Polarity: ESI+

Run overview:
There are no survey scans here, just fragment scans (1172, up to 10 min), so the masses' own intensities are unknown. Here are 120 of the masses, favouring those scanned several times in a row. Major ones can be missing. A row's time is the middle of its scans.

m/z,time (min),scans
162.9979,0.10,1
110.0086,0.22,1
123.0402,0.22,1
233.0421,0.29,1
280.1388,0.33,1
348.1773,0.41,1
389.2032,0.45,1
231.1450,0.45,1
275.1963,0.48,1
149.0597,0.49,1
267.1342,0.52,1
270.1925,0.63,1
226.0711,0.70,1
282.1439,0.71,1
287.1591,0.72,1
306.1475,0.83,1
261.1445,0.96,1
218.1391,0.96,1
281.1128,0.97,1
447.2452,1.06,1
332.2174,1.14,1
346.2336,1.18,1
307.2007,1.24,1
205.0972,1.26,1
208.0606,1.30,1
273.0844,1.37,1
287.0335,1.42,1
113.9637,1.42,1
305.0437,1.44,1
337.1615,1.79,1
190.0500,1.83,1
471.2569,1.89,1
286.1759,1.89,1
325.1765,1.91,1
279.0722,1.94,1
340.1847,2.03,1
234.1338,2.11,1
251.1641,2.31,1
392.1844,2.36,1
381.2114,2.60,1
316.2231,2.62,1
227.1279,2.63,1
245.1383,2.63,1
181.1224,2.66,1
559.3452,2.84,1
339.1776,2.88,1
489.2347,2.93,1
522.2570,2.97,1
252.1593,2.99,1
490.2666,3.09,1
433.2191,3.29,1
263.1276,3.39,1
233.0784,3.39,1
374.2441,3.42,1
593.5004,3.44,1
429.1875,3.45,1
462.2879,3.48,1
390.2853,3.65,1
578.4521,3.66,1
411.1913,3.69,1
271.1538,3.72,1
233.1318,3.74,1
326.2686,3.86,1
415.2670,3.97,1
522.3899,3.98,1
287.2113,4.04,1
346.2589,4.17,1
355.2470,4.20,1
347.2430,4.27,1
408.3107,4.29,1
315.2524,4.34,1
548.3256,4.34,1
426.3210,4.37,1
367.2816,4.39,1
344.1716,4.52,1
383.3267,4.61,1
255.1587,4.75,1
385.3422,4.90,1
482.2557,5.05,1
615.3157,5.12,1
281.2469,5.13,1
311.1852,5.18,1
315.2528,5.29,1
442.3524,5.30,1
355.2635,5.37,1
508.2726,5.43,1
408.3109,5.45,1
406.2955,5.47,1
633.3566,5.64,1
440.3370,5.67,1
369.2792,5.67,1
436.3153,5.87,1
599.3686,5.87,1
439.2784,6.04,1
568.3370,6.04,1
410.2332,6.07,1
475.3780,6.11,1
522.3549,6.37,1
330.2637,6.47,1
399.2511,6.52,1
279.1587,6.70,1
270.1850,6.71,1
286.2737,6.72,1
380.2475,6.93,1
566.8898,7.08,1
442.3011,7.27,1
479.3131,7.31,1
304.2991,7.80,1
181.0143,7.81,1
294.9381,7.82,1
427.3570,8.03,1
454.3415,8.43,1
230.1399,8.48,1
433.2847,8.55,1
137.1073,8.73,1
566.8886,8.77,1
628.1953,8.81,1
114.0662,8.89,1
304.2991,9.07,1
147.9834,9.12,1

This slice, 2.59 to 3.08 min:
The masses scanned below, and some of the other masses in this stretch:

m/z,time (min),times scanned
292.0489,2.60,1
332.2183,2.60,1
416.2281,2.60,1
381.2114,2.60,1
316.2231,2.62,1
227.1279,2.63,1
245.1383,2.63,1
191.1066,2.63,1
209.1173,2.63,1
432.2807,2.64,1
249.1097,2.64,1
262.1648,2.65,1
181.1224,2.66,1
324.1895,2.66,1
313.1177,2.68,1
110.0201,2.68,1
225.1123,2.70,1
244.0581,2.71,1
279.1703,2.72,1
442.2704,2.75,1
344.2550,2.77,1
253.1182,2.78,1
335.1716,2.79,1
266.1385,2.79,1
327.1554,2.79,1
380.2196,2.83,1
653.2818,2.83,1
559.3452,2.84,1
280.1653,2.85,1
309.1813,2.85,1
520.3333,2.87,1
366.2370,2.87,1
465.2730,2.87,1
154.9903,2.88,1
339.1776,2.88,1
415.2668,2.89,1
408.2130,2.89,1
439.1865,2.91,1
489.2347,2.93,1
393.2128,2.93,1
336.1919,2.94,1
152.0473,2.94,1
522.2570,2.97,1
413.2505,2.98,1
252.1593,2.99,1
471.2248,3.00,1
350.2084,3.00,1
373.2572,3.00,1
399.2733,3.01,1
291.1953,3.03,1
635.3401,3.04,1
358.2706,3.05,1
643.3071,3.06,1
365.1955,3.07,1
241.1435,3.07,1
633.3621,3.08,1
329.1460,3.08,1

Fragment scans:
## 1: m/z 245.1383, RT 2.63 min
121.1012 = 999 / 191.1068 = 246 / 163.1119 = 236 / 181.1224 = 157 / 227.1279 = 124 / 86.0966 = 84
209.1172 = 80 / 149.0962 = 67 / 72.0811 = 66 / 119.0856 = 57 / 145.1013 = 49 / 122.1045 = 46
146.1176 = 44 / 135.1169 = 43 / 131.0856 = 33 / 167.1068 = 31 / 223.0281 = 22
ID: Ion C12H21O5+, likely [M+H]+ of C12H20O5; structure open. (p = 0.99).
Peaks:
- 227.1279 C12H19O4+
- 209.1172 C12H17O3+
- 191.1068 C12H15O2+
- 181.1224 C11H17O2+
- 163.1119 C11H15O+
- 149.0962 C10H13O+
- 145.1013 C11H13+
- 135.1169 C10H15+
- 121.1012 C9H13+
- 119.0856 C9H11+

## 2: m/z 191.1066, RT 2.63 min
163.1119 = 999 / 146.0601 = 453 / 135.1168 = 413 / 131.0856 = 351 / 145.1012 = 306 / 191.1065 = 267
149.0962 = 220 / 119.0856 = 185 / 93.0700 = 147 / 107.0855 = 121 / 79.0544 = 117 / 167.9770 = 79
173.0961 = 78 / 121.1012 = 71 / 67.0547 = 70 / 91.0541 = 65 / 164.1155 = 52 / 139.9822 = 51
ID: Ion formula C12H15O2+; adduct and structure open. (p = 0.99).
Peaks:
- 191.1065 C12H15O2+ (precursor)
- 173.0961 C12H13O+
- 163.1119 C11H15O+
- 149.0962 C10H13O+
- 145.1012 C11H13+
- 135.1168 C10H15+
- 131.0856 C10H11+
- 121.1012 C9H13+
- 119.0856 C9H11+
- 107.0855 C8H11+
- 93.0700 C7H9+
- 91.0541 C7H7+
- 79.0544 C6H7+
- 67.0547 C5H7+

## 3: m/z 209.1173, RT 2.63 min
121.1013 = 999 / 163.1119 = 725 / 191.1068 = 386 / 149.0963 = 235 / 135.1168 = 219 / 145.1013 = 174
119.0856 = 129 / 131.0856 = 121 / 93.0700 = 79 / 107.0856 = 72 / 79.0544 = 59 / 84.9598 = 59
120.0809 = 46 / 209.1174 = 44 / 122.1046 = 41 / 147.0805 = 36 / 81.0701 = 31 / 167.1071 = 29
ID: Comes out with scan 1, and together they fit one molecule, C12H20O5, as [M+H]+ there and [M+H-2H2O]+ here. That would make the ion C12H17O3+.
Peaks:
- 209.1174 C12H17O3+ (precursor)
- 191.1068 C12H15O2+
- 163.1119 C11H15O+
- 149.0963 C10H13O+
- 145.1013 C11H13+
- 135.1168 C10H15+
- 131.0856 C10H11+
- 121.1013 C9H13+
- 119.0856 C9H11+
- 107.0856 C8H11+
- 93.0700 C7H9+
- 79.0544 C6H7+

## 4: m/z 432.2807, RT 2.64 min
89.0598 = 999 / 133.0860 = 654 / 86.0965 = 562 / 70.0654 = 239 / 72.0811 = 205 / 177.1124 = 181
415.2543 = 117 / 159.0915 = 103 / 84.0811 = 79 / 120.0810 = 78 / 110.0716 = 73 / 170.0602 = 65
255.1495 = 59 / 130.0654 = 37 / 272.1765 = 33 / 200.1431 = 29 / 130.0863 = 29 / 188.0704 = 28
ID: Ion formula C18H42NO10+; adduct and structure open. (p = 1.00). Class: Organooxygen compounds.
Peaks:
- 415.2543 C18H39O10+
- 177.1124 C8H17O4+
- 170.0602 C11H8NO+
- 133.0860 C6H13O3+
- 89.0598 C4H9O2+

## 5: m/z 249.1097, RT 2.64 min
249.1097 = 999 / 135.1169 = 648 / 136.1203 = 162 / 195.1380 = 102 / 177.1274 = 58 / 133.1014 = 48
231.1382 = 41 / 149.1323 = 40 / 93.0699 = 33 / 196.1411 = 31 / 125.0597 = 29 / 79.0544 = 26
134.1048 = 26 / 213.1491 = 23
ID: Ion formula C12H18NaO4+; adduct and structure open. Another ion of the same compound would help confirm this. (p = 0.98).
Peaks:
- 249.1097 C12H18NaO4+ (precursor)
- 135.1169 C10H15+
- 133.1014 C10H13+
- 125.0597 C7H9O2+
- 93.0699 C7H9+
- 79.0544 C6H7+

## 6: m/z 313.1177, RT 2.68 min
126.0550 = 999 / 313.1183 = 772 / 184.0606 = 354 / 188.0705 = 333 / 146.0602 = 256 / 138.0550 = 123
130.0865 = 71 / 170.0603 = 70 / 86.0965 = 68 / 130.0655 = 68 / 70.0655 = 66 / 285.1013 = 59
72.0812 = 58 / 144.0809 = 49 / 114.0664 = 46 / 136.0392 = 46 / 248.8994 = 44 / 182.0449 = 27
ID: Ion C17H17N2O4+, likely [M+H]+ of C17H16N2O4; structure open. (p = 0.98).
Peaks:
- 313.1183 C17H17N2O4+ (precursor)
- 188.0705 C11H10NO2+
- 184.0606 C8H10NO4+
- 170.0603 C11H8NO+
- 146.0602 C9H8NO+
- 144.0809 C10H10N+
- 138.0550 C7H8NO2+
- 136.0392 C7H6NO2+
- 130.0655 C9H8N+
- 126.0550 C6H8NO2+
- 72.0812 C4H10N+
- 70.0655 C4H8N+
Candidates for C17H16N2O4 [M+H]+, with the chance of each:
- Calipyridone C, Cc1cc(O)cc(=O)n1C(Cc1c[nH]c2ccccc12)C(=O)O (0.50)
- 2-(2,6-dihydroxyanilino)-3-(1H-indol-3-yl)propanoic acid, O=C(O)C(Cc1c[nH]c2ccccc12)Nc1c(O)cccc1O (0.03)
- not listed (0.47)

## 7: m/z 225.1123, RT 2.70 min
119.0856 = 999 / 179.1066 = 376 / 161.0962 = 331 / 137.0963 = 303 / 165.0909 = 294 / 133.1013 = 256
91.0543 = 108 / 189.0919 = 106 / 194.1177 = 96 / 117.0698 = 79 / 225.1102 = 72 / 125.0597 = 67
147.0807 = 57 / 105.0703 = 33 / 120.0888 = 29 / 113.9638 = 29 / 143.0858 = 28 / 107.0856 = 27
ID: Ion C12H17O4+, likely [M+H]+ of C12H16O4; structure open. (p = 0.71).
Peaks:
- 225.1102 C12H17O4+ (precursor)
- 189.0919 C12H13O2+
- 179.1066 C11H15O2+
- 165.0909 C10H13O2+
- 161.0962 C11H13O+
- 147.0807 C10H11O+
- 137.0963 C9H13O+
- 133.1013 C10H13+
- 125.0597 C7H9O2+
- 119.0856 C9H11+
- 117.0698 C9H9+
- 91.0543 C7H7+

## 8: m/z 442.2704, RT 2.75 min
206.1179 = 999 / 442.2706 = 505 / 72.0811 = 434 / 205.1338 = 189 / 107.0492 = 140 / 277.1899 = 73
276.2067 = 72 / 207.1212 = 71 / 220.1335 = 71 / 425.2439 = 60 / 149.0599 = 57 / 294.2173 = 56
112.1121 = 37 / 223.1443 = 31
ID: Ion C25H36N3O4+, likely [M+H]+ of C25H35N3O4; structure open. (p = 0.97). Class: Phenols.
Peaks:
- 442.2706 C25H36N3O4+ (precursor)
- 425.2439 C25H33N2O4+
- 294.2173 C16H28N3O2+
- 277.1899 C16H25N2O2+
- 276.2067 C16H26N3O+
- 220.1335 C13H18NO2+
- 206.1179 C12H16NO2+
- 205.1338 C12H17N2O+
- 149.0599 C9H9O2+
- 107.0492 C7H7O+
- 72.0811 C4H10N+
Candidates for C25H35N3O4 [M+H]+, with the chance of each:
- NCCCCN(CCCNC(=O)CCc1ccc(O)cc1)C(=O)CCc1ccc(O)cc1 (in silico) (0.17)
- O=C(CCc1ccc(O)cc1)NCCCCNCCCNC(=O)CCc1ccc(O)cc1 (in silico) (0.03)
- not listed (0.80)

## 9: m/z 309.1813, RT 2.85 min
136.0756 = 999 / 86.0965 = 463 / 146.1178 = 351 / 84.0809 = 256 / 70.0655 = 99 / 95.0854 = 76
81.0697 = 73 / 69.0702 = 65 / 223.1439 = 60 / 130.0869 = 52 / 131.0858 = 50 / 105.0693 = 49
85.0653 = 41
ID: Candidate ion formulas, none certain: C16H25N2O4+ 0.86. The first would be C16H24N2O4 as [M+H]+. Assuming C16H25N2O4+: fragments: 223.1439 C12H19N2O2+, 146.1178 C7H16NO2+, 136.0756 C8H10NO+, 131.0858 C10H11+, 130.0869 C6H12NO2+, 105.0693 C8H9+, 95.0854 C7H11+, 86.0965 C5H12N+, 85.0653 C5H9O+, 84.0809 C5H10N+, 81.0697 C6H9+, 70.0655 C4H8N+, 69.0702 C5H9+.

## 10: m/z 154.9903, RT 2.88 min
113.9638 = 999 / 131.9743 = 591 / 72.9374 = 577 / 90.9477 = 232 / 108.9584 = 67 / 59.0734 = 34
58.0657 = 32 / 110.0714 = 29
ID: Likely inorganic or metal-containing ion. (p = 0.80)

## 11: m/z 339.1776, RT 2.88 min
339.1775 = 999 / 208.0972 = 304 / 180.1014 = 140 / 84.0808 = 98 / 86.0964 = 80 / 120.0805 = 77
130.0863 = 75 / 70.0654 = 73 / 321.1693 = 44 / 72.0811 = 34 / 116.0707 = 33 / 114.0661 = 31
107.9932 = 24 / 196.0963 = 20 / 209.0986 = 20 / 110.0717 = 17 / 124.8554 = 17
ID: Small ions: 120.0805 C8H10N+, 116.0707 C5H10NO2+, 114.0661 C4H8N3O+, 86.0964 C5H12N+, 84.0808 C5H10N+, 72.0811 C4H10N+, 70.0654 C4H8N+. Candidate ion formulas, none certain: C14H23N6O4+ 0.42; C13H27N2O8+ 0.14.

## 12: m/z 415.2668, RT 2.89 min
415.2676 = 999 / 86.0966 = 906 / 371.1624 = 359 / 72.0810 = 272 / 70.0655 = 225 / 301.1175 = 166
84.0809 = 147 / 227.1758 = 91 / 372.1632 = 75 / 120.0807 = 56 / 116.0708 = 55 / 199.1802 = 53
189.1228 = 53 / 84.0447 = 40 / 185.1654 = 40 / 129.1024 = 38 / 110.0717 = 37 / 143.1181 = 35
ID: Small ions: 120.0807 C8H10N+, 116.0708 C5H10NO2+, 86.0966 C5H12N+, 84.0809 C5H10N+, 72.0810 C4H10N+, 70.0655 C4H8N+.

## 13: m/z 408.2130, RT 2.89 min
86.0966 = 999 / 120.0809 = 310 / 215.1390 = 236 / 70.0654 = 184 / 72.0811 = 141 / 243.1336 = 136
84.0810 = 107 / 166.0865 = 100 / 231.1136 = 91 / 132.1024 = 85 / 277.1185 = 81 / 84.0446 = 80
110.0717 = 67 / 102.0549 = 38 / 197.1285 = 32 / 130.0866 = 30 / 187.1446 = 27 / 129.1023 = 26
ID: [M+H]+ of C20H29N3O6; a weak lead is Ile-Glu-Phe, CCC(C)C(N)C(=O)NC(CCC(=O)O)C(=O)NC(Cc1ccccc1)C(=O)O or something close to it. (p = 0.52).
Peaks:
- 277.1185 C14H17N2O4+
- 243.1336 C11H19N2O4+
- 231.1136 C13H15N2O2+
- 215.1390 C10H19N2O3+
- 166.0865 C9H12NO2+
- 132.1024 C6H14NO2+
- 120.0809 C8H10N+
- 110.0717 C5H8N3+
- 86.0966 C5H12N+
- 84.0810 C5H10N+
- 84.0446 C4H6NO+
- 72.0811 C4H10N+
- 70.0654 C4H8N+
Candidates for C20H29N3O6 [M+H]+, with the chance of each:
- Ile-Glu-Phe, CCC(C)C(N)C(=O)NC(CCC(=O)O)C(=O)NC(Cc1ccccc1)C(=O)O (0.34)
- Leu-Glu-Phe, CC(C)CC(N)C(=O)NC(CCC(=O)O)C(=O)NC(Cc1ccccc1)C(=O)O (0.09)
- Glu-Ile-Phe, CCC(C)C(NC(=O)C(N)CCC(=O)O)C(=O)NC(Cc1ccccc1)C(=O)O (0.04)
- not listed (0.53)

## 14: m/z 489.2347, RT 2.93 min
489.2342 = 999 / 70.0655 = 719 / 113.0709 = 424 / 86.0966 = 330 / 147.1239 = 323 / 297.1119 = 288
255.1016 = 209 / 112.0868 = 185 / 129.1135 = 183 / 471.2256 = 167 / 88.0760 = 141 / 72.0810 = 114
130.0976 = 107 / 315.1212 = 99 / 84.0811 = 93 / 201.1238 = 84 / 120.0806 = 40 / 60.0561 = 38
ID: Ion C24H33N4O7+, likely [M+H]+ of C24H32N4O7; structure open. This scan alone may not settle the call. (p = 0.81).
Peaks:
- 489.2342 C24H33N4O7+ (precursor)
- 471.2256 C24H31N4O6+
- 315.1212 C16H17N3O4+•
- 297.1119 C18H17O4+
- 255.1016 C16H15O3+
- 201.1238 C9H17N2O3+
- 147.1239 C5H15N4O+
- 130.0976 C5H12N3O+
- 129.1135 C5H13N4+
- 120.0806 C8H10N+
- 113.0709 C5H9N2O+
- 112.0868 C5H10N3+
- 88.0760 C4H10NO+
- 86.0966 C5H12N+
- 84.0811 C5H10N+
- 72.0810 C4H10N+
- 70.0655 C4H8N+

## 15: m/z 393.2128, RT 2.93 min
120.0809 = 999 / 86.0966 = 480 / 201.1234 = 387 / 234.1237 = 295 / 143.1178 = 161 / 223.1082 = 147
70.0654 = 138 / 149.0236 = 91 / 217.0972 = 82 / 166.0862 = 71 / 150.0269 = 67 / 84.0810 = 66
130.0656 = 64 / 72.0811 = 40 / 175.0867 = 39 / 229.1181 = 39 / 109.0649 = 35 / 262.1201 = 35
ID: [M+H]+ of C19H28N4O5; a weak lead is Asn-Phe-Leu, CC(C)CC(NC(=O)C(Cc1ccccc1)NC(=O)C(N)CC(N)=O)C(=O)O or something close to it. (p = 0.52). Class: Polypeptides.
Peaks:
- 234.1237 C12H16N3O2+
- 223.1082 C11H15N2O3+
- 217.0972 C12H13N2O2+
- 201.1234 C9H17N2O3+
- 166.0862 C9H12NO2+
- 149.0236 C8H5O3+
- 143.1178 C7H15N2O+
- 130.0656 C9H8N+
- 120.0809 C8H10N+
- 86.0966 C5H12N+
- 84.0810 C5H10N+
- 70.0654 C4H8N+
Candidates for C19H28N4O5 [M+H]+, with the chance of each:
- Asn-Phe-Leu, CC(C)CC(NC(=O)C(Cc1ccccc1)NC(=O)C(N)CC(N)=O)C(=O)O (0.31)
- Asn-Phe-Ile, CCC(C)C(NC(=O)C(Cc1ccccc1)NC(=O)C(N)CC(N)=O)C(=O)O (0.09)
- not listed (0.60)

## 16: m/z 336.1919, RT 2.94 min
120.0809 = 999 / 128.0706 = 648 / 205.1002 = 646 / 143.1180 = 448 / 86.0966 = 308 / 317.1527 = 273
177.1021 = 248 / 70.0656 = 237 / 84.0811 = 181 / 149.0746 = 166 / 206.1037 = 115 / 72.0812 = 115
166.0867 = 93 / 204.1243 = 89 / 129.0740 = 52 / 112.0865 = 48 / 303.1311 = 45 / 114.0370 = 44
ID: [M+H]+ of C17H25N3O4; a weak lead is Gly-Leu-Phe, CC(C)CC(NC(=O)CN)C(=O)NC(Cc1ccccc1)C(=O)O or something close to it. (p = 0.51).
Peaks:
- 204.1243 C9H18NO4+
- 177.1021 C10H13N2O+
- 166.0867 C9H12NO2+
- 143.1180 C7H15N2O+
- 128.0706 C6H10NO2+
- 120.0809 C8H10N+
- 112.0865 C5H10N3+
- 86.0966 C5H12N+
- 84.0811 C5H10N+
- 72.0812 C4H10N+
- 70.0656 C4H8N+
Candidates for C17H25N3O4 [M+H]+, with the chance of each:
- Gly-Leu-Phe, CC(C)CC(NC(=O)CN)C(=O)NC(Cc1ccccc1)C(=O)O (0.27)
- Gly-Phe-Leu, CC(C)CC(NC(=O)C(Cc1ccccc1)NC(=O)CN)C(=O)O (0.05)
- Gly-Phe-Ile, CCC(C)C(NC(=O)C(Cc1ccccc1)NC(=O)CN)C(=O)O (0.05)
- Gly-Ile-Phe, CCC(C)C(NC(=O)CN)C(=O)NC(Cc1ccccc1)C(=O)O (0.05)
- not listed (0.58)

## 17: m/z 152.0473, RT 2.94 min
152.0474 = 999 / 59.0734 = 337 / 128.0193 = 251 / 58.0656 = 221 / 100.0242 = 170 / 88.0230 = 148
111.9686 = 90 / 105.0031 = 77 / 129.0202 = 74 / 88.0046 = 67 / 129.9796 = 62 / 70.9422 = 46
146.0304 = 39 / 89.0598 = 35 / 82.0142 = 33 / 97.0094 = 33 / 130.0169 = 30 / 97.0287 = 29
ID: Tentative composition C6H11KNO+. Another ion of the same compound would help confirm this.

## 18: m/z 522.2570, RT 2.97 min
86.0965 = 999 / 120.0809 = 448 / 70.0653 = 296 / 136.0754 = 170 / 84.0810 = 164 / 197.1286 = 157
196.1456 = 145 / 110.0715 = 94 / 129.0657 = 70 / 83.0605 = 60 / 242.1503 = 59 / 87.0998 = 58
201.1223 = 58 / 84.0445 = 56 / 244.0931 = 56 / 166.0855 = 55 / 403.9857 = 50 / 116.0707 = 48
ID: Ion C24H36N5O8+, likely [M+H]+ of C24H35N5O8; structure open. (p = 0.88).
Peaks:
- 244.0931 C9H14N3O5+
- 242.1503 C11H20N3O3+
- 197.1286 C10H17N2O2+
- 136.0754 C8H10NO+
- 129.0657 C5H9N2O2+
- 120.0809 C8H10N+
- 116.0707 C5H10NO2+
- 110.0715 C5H8N3+
- 86.0965 C5H12N+
- 84.0810 C5H10N+
- 84.0445 C4H6NO+
- 83.0605 C4H7N2+
- 70.0653 C4H8N+
Candidates for C24H35N5O8 [M+H]+, with the chance of each:
- CC(C)CC(NC(=O)C(N)CCC(N)=O)C(=O)NC(CC(=O)O)C(=O)NC(Cc1ccccc1)C(=O)O (in silico) (0.15)
- CCC(C)C(NC(=O)C(N)CCC(N)=O)C(=O)NC(CC(=O)O)C(=O)NC(Cc1ccccc1)C(=O)O (in silico) (0.05)
- not listed (0.80)

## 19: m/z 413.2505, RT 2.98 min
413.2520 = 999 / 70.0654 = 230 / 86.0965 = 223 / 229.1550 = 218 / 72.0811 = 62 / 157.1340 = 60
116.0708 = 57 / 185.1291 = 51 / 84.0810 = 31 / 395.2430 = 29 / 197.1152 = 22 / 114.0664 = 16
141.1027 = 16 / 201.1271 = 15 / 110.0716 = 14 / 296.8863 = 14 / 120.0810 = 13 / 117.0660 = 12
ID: Small ions: 157.1340 C8H17N2O+, 141.1027 C7H13N2O+, 120.0810 C8H10N+, 117.0660 C4H9N2O2+, 116.0708 C5H10NO2+, 86.0965 C5H12N+, 84.0810 C5H10N+, 72.0811 C4H10N+, 70.0654 C4H8N+. Candidate ion formulas, none certain: C18H33N6O5+ 0.22.

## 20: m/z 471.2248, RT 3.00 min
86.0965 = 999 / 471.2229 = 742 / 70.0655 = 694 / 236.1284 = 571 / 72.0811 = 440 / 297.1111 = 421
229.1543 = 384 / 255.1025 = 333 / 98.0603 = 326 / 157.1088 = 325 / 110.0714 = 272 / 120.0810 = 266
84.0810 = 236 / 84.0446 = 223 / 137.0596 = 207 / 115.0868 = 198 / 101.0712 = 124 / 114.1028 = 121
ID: Elutes with scan 14, and the two masses fit one molecule, C24H32N4O7, as [M+H]+ there and [M+H-H2O]+ here. The ion is then C24H31N4O6+.
Peaks:
- 471.2229 C24H31N4O6+ (precursor)
- 255.1025 C16H15O3+
- 236.1284 C13H18NO3+
- 229.1543 C11H21N2O3+
- 157.1088 C6H13N4O+
- 137.0596 C8H9O2+
- 120.0810 C8H10N+
- 115.0868 C5H11N2O+
- 114.1028 C5H12N3+
- 110.0714 C5H8N3+
- 101.0712 C4H9N2O+
- 98.0603 C5H8NO+
- 86.0965 C5H12N+
- 84.0810 C5H10N+
- 84.0446 C4H6NO+
- 72.0811 C4H10N+
- 70.0655 C4H8N+

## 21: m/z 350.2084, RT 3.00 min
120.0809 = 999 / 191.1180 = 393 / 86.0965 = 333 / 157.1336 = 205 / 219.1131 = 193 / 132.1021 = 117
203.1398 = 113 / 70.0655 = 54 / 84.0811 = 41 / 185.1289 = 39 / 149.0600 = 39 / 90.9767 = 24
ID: Ion C18H28N3O4+, likely [M+H]+ of C18H27N3O4; structure open. (p = 0.99).
Peaks:
- 219.1131 C12H15N2O2+
- 203.1398 C9H19N2O3+
- 191.1180 C11H15N2O+
- 157.1336 C8H17N2O+
- 132.1021 C6H14NO2+
- 120.0809 C8H10N+
- 86.0965 C5H12N+
- 84.0811 C5H10N+
- 70.0655 C4H8N+
Candidates for C18H27N3O4 [M+H]+, with the chance of each:
- Ala-Phe-Leu, CC(C)CC(NC(=O)C(Cc1ccccc1)NC(=O)C(C)N)C(=O)O (0.16)
- Ala-Phe-Ile, CCC(C)C(NC(=O)C(Cc1ccccc1)NC(=O)C(C)N)C(=O)O (0.12)
- not listed (0.72)

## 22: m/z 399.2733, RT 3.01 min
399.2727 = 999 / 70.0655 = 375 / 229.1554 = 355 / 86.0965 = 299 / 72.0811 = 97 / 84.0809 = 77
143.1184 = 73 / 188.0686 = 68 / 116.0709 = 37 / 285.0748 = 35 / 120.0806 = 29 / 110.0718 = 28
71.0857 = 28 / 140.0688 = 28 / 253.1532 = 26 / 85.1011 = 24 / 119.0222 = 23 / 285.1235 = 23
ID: Small ions: 143.1184 C7H15N2O+, 120.0806 C8H10N+, 116.0709 C5H10NO2+, 86.0965 C5H12N+, 85.1011 C6H13+, 84.0809 C5H10N+, 72.0811 C4H10N+, 71.0857 C5H11+, 70.0655 C4H8N+.

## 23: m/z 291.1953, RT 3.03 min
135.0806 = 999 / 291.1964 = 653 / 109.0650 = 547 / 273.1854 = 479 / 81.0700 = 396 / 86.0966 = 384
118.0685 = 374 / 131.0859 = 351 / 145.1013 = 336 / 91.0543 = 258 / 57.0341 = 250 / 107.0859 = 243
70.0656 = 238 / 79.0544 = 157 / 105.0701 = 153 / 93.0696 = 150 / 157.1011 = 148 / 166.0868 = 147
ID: Mass differences fit H2O to 273.1854. Small ions: 157.1011 C12H13+, 145.1013 C11H13+, 135.0806 C9H11O+, 131.0859 C10H11+, 109.0650 C7H9O+, 107.0859 C8H11+, 105.0701 C8H9+, 93.0696 C7H9+, 91.0543 C7H7+, 86.0966 C5H12N+, 81.0700 C6H9+, 79.0544 C6H7+, 70.0656 C4H8N+, 57.0341 C3H5O+.

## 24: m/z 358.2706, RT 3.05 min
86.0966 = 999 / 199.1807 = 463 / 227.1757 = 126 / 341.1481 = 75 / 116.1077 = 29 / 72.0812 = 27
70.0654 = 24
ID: Ion C18H36N3O4+, likely [M+H]+ of C18H35N3O4; structure open. (p = 0.97).
Peaks:
- 227.1757 C12H23N2O2+
- 199.1807 C11H23N2O+
- 86.0966 C5H12N+
Candidates for C18H35N3O4 [M+H]+, with the chance of each:
- Leu-leu-leu, CC(C)CC(N)C(=O)NC(CC(C)C)C(=O)NC(CC(C)C)C(=O)O (0.15)
- Ile-Ile-Ile, CCC(C)C(N)C(=O)NC(C(=O)NC(C(=O)O)C(C)CC)C(C)CC (0.04)
- not listed (0.81)

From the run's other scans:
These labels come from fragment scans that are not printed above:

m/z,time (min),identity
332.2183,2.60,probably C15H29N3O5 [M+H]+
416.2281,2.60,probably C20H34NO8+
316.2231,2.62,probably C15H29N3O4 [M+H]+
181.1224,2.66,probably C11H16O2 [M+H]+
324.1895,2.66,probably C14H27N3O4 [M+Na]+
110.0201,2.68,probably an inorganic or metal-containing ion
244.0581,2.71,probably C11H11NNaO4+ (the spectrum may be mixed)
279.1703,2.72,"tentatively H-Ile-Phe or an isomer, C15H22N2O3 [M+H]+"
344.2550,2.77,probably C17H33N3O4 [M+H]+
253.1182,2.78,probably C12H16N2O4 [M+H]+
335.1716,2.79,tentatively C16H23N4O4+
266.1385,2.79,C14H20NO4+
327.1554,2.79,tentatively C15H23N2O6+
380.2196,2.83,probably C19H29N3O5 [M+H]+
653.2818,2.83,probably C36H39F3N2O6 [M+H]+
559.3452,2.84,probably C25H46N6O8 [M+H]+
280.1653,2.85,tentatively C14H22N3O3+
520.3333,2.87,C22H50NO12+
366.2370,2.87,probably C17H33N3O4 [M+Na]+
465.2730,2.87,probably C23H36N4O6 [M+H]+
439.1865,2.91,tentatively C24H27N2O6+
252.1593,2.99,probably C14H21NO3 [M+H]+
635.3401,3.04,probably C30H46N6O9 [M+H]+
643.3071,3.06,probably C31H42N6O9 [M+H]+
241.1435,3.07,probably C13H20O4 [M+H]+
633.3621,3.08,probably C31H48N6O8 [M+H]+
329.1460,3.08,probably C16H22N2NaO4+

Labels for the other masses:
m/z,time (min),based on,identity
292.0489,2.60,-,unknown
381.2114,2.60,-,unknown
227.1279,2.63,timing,probably [M+H-H2O]+ of the molecule that gives 245.1383 (C12H20O5)
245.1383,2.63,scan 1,probably C12H20O5 [M+H]+
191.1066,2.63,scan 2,C12H15O2+
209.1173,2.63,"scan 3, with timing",probably [M+H-2H2O]+ of the molecule that gives 245.1383 (C12H20O5)
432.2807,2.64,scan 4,C18H42NO10+
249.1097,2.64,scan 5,probably C12H18NaO4+
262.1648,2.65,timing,probably [M+NH4]+ of the molecule that gives 245.1383 (C12H20O5)
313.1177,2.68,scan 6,probably C17H16N2O4 [M+H]+
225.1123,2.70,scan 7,probably C12H16O4 [M+H]+
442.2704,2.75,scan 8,probably C25H35N3O4 [M+H]+
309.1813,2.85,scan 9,unknown
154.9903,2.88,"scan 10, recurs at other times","probably an inorganic or metal-containing ion (perhaps background, or a peak's tail)"
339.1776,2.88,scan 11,unknown
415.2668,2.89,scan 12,unknown
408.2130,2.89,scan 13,"tentatively Ile-Glu-Phe or an isomer, C20H29N3O6 [M+H]+"
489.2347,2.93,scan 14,probably C24H32N4O7 [M+H]+
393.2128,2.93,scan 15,"tentatively Asn-Phe-Leu or an isomer, C19H28N4O5 [M+H]+"
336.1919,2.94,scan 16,"tentatively Gly-Leu-Phe or an isomer, C17H25N3O4 [M+H]+"
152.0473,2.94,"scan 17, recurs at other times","tentatively C6H11KNO+ (perhaps background, or a peak's tail)"
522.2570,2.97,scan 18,probably C24H35N5O8 [M+H]+
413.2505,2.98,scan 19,unknown
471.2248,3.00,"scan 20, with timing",probably [M+H-H2O]+ of the molecule that gives 489.2347 (C24H32N4O7)
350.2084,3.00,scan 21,probably C18H27N3O4 [M+H]+
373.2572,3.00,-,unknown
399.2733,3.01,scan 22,unknown
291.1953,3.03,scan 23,unknown
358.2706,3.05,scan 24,probably C18H35N3O4 [M+H]+
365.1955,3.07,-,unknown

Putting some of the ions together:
- At 2.63 min, 4 masses probably come from one molecule, C12H20O5: 245.1383 [M+H]+, 262.1648 [M+NH4]+, 227.1279 [M+H-H2O]+ and 209.1173 [M+H-2H2O]+.
- At 2.93 min, 2 masses probably come from one molecule, C24H32N4O7: 489.2347 [M+H]+ and 471.2248 [M+H-H2O]+.